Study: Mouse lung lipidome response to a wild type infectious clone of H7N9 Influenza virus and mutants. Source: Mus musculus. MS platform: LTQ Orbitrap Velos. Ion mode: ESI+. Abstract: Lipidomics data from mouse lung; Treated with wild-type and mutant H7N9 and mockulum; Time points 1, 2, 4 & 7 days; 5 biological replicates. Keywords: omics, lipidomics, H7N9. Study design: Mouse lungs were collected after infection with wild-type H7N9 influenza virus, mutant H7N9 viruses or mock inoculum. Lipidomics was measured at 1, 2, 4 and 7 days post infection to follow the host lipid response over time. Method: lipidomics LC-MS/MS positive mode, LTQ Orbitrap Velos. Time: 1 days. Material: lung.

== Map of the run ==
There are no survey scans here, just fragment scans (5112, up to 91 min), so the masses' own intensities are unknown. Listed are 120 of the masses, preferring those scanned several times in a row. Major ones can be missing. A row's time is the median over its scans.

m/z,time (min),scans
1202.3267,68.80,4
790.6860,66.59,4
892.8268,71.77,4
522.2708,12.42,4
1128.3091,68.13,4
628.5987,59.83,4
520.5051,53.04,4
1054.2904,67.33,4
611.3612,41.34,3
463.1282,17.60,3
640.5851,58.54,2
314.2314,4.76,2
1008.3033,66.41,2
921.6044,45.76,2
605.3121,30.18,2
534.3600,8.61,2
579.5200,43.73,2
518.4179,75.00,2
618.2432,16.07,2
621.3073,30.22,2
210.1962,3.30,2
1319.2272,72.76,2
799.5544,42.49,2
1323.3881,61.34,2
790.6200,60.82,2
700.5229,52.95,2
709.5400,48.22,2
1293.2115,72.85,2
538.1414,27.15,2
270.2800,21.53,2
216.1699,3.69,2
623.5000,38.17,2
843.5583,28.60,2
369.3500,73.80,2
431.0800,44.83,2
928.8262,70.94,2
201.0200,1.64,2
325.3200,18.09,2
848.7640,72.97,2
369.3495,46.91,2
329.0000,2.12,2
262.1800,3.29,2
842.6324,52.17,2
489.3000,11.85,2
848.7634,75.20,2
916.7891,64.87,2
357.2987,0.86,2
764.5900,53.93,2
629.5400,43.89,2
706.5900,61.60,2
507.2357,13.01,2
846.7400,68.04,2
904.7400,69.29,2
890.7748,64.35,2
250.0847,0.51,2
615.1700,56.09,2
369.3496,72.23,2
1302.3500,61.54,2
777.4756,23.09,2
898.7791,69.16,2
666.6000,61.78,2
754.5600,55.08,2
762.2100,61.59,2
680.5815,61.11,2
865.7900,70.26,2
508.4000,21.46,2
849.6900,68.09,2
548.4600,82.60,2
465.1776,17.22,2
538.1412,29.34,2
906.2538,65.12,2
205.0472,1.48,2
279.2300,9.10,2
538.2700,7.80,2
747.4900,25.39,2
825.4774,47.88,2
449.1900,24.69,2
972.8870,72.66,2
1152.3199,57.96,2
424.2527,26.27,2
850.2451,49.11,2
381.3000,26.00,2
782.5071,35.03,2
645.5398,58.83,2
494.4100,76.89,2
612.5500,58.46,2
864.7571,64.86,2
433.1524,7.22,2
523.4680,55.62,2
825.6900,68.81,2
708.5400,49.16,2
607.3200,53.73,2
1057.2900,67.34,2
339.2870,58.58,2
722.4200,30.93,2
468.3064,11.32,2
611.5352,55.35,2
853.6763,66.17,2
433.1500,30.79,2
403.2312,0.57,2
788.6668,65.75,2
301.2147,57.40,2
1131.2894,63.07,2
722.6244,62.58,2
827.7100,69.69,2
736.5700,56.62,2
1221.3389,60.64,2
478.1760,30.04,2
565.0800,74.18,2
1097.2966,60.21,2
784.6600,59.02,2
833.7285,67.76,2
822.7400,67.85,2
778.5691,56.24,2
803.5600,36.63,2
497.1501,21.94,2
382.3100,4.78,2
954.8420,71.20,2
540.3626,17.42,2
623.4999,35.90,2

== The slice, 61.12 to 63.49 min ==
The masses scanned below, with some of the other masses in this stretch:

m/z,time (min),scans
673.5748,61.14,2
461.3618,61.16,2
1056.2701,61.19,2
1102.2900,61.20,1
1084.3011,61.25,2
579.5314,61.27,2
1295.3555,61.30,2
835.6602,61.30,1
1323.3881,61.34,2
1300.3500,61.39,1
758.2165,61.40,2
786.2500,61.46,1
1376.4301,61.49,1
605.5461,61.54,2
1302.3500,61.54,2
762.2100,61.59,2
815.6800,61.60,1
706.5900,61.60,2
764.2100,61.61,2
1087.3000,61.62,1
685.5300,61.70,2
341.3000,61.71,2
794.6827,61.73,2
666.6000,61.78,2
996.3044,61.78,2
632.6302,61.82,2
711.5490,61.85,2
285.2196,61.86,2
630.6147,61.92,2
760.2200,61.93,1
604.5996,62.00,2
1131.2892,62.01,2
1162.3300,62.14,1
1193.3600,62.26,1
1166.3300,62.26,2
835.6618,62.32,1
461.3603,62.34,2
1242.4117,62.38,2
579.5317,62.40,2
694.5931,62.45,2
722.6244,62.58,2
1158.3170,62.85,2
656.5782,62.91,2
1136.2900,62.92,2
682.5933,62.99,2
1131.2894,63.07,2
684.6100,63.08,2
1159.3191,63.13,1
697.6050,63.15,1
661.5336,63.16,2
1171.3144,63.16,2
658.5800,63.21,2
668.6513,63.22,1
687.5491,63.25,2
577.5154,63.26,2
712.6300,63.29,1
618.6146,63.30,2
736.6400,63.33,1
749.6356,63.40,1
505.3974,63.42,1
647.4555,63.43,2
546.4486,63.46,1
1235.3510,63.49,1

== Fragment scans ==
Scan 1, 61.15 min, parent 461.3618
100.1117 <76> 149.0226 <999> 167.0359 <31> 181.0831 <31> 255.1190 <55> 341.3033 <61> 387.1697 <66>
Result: Likely formula C29H48O4 ([M+H]+, ion C29H49O4+). Confidence 0.91. Class: Benzene and substituted derivatives.
Candidates for C29H48O4 [M+H]+, with the chance of each: 1-O-decyl 2-O-undecyl benzene-1,2-dicarboxylate, CCCCCCCCCCCOC(=O)c1ccccc1C(=O)OCCCCCCCCCC, p=0.16; 2-henicosoxycarbonylbenzoic acid, CCCCCCCCCCCCCCCCCCCCCOC(=O)c1ccccc1C(=O)O, p=0.10; 2-O-heptan-2-yl 1-O-tetradecyl benzene-1,2-dicarboxylate, CCCCCCCCCCCCCCOC(=O)c1ccccc1C(=O)OC(C)CCCCC, p=0.03; something else, p=0.71
Fragment ions: 149.0226 = C8H5O3+; 341.3033 = C21H41O3+

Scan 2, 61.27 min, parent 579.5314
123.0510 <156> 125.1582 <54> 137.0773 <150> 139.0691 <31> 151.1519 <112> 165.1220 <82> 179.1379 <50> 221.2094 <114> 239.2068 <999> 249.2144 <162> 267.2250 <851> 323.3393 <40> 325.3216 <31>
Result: The ion is C37H71O4+. This scan alone may not settle the call.

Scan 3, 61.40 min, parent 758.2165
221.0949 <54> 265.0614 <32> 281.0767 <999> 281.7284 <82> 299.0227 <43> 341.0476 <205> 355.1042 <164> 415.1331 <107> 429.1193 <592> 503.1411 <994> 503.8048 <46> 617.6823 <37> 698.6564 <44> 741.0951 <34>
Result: Likely siloxane background ion. This scan alone may not settle the call. Confidence 0.93.

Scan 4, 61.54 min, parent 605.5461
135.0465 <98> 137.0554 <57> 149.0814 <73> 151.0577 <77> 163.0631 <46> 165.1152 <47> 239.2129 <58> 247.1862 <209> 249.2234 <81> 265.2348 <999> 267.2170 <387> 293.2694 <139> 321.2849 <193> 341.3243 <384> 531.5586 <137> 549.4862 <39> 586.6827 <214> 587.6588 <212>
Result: The ion is C39H73O4+. This scan alone may not settle the call. Much of the strong signal is not assigned to this ion.

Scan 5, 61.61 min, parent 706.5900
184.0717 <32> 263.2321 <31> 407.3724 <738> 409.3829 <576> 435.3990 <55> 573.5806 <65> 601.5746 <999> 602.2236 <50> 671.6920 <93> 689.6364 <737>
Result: The ion is C43H80NO6+. Confidence 0.95. Class: Glycerolipids. This scan alone may not settle the call.
Fragment ions: 601.5746 = C37H77O5+

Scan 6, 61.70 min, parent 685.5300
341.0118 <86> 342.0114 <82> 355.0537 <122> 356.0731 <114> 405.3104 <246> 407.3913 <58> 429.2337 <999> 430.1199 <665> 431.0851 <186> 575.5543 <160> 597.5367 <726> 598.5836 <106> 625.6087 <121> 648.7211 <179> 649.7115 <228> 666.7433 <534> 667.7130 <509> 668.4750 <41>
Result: Tentative composition C41H74NaO6+. This scan alone may not settle the call. Much of the strong signal is not assigned to this ion.

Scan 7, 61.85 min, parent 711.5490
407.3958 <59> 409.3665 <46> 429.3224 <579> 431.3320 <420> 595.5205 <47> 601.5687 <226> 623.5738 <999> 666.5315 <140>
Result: Tentative composition C43H76NaO6+.
Fragment ions: 409.3665 = C26H49O3+

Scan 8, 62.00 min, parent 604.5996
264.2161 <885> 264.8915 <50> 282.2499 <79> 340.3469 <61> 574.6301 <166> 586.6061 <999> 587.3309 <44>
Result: The ion is C40H78NO2+. This scan alone may not settle the call. Much of the strong signal is not assigned to this ion.

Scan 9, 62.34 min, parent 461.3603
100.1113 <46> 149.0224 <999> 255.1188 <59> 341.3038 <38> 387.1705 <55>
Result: Likely formula C29H48O4 ([M+H]+, ion C29H49O4+). Confidence 0.91. Class: Benzene and substituted derivatives.
Candidates for C29H48O4 [M+H]+, with the chance of each: 1-O-decyl 2-O-undecyl benzene-1,2-dicarboxylate, CCCCCCCCCCCOC(=O)c1ccccc1C(=O)OCCCCCCCCCC, p=0.16; 2-henicosoxycarbonylbenzoic acid, CCCCCCCCCCCCCCCCCCCCCOC(=O)c1ccccc1C(=O)O, p=0.10; 2-O-heptan-2-yl 1-O-tetradecyl benzene-1,2-dicarboxylate, CCCCCCCCCCCCCCOC(=O)c1ccccc1C(=O)OC(C)CCCCC, p=0.03; something else, p=0.71
Fragment ions: 149.0224 = C8H5O3+

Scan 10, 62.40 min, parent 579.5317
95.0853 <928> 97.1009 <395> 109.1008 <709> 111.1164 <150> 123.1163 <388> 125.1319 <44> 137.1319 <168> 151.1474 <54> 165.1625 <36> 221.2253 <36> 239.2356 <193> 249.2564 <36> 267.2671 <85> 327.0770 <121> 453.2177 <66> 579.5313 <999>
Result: Tentative composition C37H71O4+.
Fragment ions: 95.0853 = C7H11+; 97.1009 = C7H13+; 109.1008 = C8H13+; 111.1164 = C8H15+; 123.1163 = C9H15+; 125.1319 = C9H17+; 137.1319 = C10H17+; 151.1474 = C11H19+; 239.2356 = C16H31O+; 267.2671 = C18H35O+; 579.5313 = precursor

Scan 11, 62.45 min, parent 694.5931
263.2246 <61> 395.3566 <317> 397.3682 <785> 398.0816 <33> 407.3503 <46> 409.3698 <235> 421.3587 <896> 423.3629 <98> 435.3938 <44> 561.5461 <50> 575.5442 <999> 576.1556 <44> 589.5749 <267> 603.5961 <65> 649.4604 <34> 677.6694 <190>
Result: The ion is C42H80NO6+. This scan alone may not settle the call.

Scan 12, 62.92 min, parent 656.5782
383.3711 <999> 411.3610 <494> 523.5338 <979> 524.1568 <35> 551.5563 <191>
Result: The ion is C39H78NO6+. This scan alone may not settle the call.

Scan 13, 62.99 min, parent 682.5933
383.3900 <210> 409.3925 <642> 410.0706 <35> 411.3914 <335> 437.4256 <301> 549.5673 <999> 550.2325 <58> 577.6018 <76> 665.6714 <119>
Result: The ion is C41H80NO6+. This scan alone may not settle the call.

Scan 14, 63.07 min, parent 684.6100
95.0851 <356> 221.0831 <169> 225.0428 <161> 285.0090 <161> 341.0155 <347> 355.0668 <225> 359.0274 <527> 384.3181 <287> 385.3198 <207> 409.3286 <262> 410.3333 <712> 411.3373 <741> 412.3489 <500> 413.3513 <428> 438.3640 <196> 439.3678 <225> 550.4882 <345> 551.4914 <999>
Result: The ion is C41H82NO6+.

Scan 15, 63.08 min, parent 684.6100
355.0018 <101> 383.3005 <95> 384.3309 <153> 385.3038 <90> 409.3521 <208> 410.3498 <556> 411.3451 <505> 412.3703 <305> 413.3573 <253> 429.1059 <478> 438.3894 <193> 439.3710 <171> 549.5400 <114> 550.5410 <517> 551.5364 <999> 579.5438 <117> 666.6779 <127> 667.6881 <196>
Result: Tentative composition C41H82NO6+.

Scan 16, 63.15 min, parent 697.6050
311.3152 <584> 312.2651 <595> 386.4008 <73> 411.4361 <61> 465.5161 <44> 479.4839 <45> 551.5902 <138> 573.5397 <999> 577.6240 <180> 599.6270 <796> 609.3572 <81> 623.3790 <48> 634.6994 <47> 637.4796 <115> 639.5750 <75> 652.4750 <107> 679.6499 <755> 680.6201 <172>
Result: Tentative composition C41H81N2O6+. This ion alone may not settle the call.

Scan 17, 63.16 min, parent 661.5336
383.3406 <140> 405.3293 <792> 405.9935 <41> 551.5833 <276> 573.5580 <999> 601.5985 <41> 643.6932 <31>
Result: The ion is C39H74NaO6+. This scan alone may not settle the call.

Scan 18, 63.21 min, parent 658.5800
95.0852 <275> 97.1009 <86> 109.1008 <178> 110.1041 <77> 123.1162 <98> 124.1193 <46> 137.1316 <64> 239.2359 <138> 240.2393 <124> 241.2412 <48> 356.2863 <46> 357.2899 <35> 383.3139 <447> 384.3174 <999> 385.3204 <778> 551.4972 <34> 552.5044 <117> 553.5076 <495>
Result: Low-mass fragments fit 137.1316 C10H17+, 123.1162 C9H15+, 109.1008 C8H13+, 97.1009 C7H13+, 95.0852 C7H11+. No formula scored well. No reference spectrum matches.

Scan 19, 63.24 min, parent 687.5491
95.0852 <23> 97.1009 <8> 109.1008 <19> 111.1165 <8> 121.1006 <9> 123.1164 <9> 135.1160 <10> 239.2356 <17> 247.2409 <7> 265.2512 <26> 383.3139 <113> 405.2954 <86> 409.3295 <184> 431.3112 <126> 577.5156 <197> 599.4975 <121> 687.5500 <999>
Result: Likely formula C41H76O6 ([M+Na]+, ion C41H76NaO6+). Confidence 0.97. Class: Glycerolipids.
Fragment ions: 95.0852 = C7H11+; 97.1009 = C7H13+; 109.1008 = C8H13+; 121.1006 = C9H13+; 123.1164 = C9H15+; 135.1160 = C10H15+; 239.2356 = C16H31O+; 265.2512 = C18H33O+; 383.3139 = C23H43O4+; 405.2954 = C23H42NaO4+; 409.3295 = C25H45O4+; 431.3112 = C25H44NaO4+; 599.4975 = C37H68NaO4+ loss of C4H8O2; 687.5500 = precursor

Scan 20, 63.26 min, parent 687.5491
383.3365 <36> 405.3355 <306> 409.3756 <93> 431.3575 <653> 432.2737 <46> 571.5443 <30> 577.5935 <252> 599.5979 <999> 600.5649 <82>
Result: The ion is C41H76NaO6+. This scan alone may not settle the call. Much of the strong signal is not assigned to this ion.

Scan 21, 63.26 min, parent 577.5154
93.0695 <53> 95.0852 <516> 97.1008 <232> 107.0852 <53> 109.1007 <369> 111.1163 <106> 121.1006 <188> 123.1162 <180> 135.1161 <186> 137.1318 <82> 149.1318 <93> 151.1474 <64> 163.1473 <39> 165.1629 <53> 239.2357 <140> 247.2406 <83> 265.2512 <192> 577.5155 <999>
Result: The ion is C37H69O4+. Confidence 1.00. Class: Glycerolipids.
Fragment ions: 93.0695 = C7H9+; 95.0852 = C7H11+; 97.1008 = C7H13+; 107.0852 = C8H11+; 109.1007 = C8H13+; 111.1163 = C8H15+; 121.1006 = C9H13+; 123.1162 = C9H15+; 135.1161 = C10H15+; 137.1318 = C10H17+; 149.1318 = C11H17+; 151.1474 = C11H19+; 163.1473 = C12H19+; 165.1629 = C12H21+; 239.2357 = C16H31O+; 247.2406 = C18H31+; 265.2512 = C18H33O+; 577.5155 = precursor

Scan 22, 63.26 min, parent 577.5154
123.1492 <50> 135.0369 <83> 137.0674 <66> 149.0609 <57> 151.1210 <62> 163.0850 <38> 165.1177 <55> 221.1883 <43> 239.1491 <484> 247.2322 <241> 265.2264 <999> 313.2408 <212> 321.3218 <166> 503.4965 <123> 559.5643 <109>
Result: The ion is C37H69O4+. This scan alone may not settle the call. Much of the strong signal is not assigned to this ion.

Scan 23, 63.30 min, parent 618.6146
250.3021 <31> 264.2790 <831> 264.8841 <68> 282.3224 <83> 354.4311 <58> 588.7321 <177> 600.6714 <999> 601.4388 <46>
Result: The ion is C41H80NO2+. This scan alone may not settle the call. Much of the strong signal is not assigned to this ion.

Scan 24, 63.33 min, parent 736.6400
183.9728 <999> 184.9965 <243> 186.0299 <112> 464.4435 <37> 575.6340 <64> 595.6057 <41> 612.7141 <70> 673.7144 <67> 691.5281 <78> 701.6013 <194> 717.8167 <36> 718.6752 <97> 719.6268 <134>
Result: Tentative composition C45H86NO6+. This scan alone may not settle the call. Much of the strong signal is not assigned to this ion.

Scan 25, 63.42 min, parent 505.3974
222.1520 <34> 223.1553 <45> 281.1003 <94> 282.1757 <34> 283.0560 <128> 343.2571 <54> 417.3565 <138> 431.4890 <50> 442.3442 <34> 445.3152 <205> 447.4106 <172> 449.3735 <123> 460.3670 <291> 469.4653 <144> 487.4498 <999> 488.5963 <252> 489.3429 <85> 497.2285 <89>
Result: Likely siloxane background ion. This scan alone may not settle the call. Confidence 0.93.

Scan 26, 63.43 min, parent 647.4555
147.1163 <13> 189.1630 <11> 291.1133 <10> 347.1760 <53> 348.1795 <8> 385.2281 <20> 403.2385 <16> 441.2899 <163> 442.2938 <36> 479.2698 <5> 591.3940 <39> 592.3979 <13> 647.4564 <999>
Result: [M+H]+ of C42H63O3P; a weak lead is Irgafos 168, CC(C)(C)c1ccc(OP(Oc2ccc(C(C)(C)C)cc2C(C)(C)C)Oc2ccc(C(C)(C)C)cc2C(C)(C)C)c(C(C)(C)C)c1 or something close to it. Confidence 0.50. Class: Benzene and substituted derivatives.
Candidates for C42H63O3P [M+H]+, with the chance of each: Irgafos 168, CC(C)(C)c1ccc(OP(Oc2ccc(C(C)(C)C)cc2C(C)(C)C)Oc2ccc(C(C)(C)C)cc2C(C)(C)C)c(C(C)(C)C)c1, p=0.38; tris(3,5-ditert-butylphenyl) phosphite, CC(C)(C)c1cc(OP(Oc2cc(C(C)(C)C)cc(C(C)(C)C)c2)Oc2cc(C(C)(C)C)cc(C(C)(C)C)c2)cc(C(C)(C)C)c1, p=0.03; something else, p=0.59
Fragment ions: 147.1163 = C11H15+; 189.1630 = C14H21+; 291.1133 = C16H20O3P+; 347.1760 = C20H28O3P+; 403.2385 = C24H36O3P+; 591.3940 = C38H56O3P+ loss of C4H8; 647.4564 = precursor

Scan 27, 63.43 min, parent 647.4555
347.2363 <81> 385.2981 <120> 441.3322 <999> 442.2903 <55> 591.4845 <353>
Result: The ion is C42H64O3P+. This scan alone may not settle the call.

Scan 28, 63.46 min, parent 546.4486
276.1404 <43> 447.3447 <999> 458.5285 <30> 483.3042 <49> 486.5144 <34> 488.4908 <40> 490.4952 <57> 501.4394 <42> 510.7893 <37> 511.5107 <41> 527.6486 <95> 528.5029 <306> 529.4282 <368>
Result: Tentative composition C34H60NO4+. Confidence 0.80.
Fragment ions: 447.3447 = C28H47O4+ loss of C6H13N

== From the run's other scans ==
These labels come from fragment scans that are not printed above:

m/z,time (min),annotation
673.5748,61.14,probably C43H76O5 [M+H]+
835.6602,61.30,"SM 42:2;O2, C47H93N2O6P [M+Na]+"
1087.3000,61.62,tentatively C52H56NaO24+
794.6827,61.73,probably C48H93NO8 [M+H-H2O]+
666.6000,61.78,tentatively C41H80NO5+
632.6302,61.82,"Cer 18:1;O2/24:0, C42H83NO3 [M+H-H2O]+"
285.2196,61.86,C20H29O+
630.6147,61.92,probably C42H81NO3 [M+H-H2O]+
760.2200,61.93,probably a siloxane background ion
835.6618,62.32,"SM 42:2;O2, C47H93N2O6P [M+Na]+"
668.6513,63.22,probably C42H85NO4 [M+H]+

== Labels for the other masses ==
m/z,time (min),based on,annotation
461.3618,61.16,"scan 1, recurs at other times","probably C29H48O4 [M+H]+ (perhaps background, or a peak's tail)"
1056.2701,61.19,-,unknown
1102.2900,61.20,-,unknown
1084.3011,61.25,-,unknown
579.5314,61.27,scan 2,probably C37H71O4+
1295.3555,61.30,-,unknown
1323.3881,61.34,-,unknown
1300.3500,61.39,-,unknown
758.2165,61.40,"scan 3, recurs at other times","probably a siloxane background ion (perhaps background, or a peak's tail)"
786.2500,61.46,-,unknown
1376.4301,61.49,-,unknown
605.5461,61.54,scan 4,probably C39H73O4+ (the spectrum may be mixed)
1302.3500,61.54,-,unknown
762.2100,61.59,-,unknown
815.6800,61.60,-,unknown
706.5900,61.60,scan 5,probably C43H80NO6+
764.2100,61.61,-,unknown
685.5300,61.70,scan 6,tentatively C41H74NaO6+ (the spectrum may be mixed)
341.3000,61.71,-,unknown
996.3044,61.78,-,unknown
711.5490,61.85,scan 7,tentatively C43H76NaO6+
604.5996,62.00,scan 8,probably C40H78NO2+ (the spectrum may be mixed)
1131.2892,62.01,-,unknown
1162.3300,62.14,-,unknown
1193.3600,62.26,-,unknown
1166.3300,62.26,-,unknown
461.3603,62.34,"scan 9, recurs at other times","probably C29H48O4 [M+H]+ (perhaps background, or a peak's tail)"
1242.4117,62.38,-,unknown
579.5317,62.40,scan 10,tentatively C37H71O4+
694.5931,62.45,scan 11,probably C42H80NO6+
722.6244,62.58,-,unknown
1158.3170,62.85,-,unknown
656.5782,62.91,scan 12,probably C39H78NO6+
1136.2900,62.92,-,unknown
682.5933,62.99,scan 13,probably C41H80NO6+
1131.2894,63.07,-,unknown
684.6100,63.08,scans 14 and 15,probably C41H82NO6+
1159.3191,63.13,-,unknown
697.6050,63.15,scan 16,tentatively C41H81N2O6+
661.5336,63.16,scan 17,probably C39H74NaO6+
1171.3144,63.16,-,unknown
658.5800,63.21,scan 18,unknown
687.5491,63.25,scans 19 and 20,probably C41H76O6 [M+Na]+
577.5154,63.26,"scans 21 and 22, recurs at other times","C37H69O4+ (perhaps background, or a peak's tail)"
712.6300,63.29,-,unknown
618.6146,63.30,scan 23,probably C41H80NO2+ (the spectrum may be mixed)
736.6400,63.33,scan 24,tentatively C45H86NO6+ (the spectrum may be mixed)
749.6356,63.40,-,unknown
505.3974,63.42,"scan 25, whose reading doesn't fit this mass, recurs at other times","unknown (perhaps background, or a peak's tail)"
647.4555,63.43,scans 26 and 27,"tentatively Irgafos 168 or an isomer, C42H63O3P [M+H]+, usually a lab contaminant"
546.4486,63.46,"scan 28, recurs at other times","tentatively C34H60NO4+ (perhaps background, or a peak's tail)"
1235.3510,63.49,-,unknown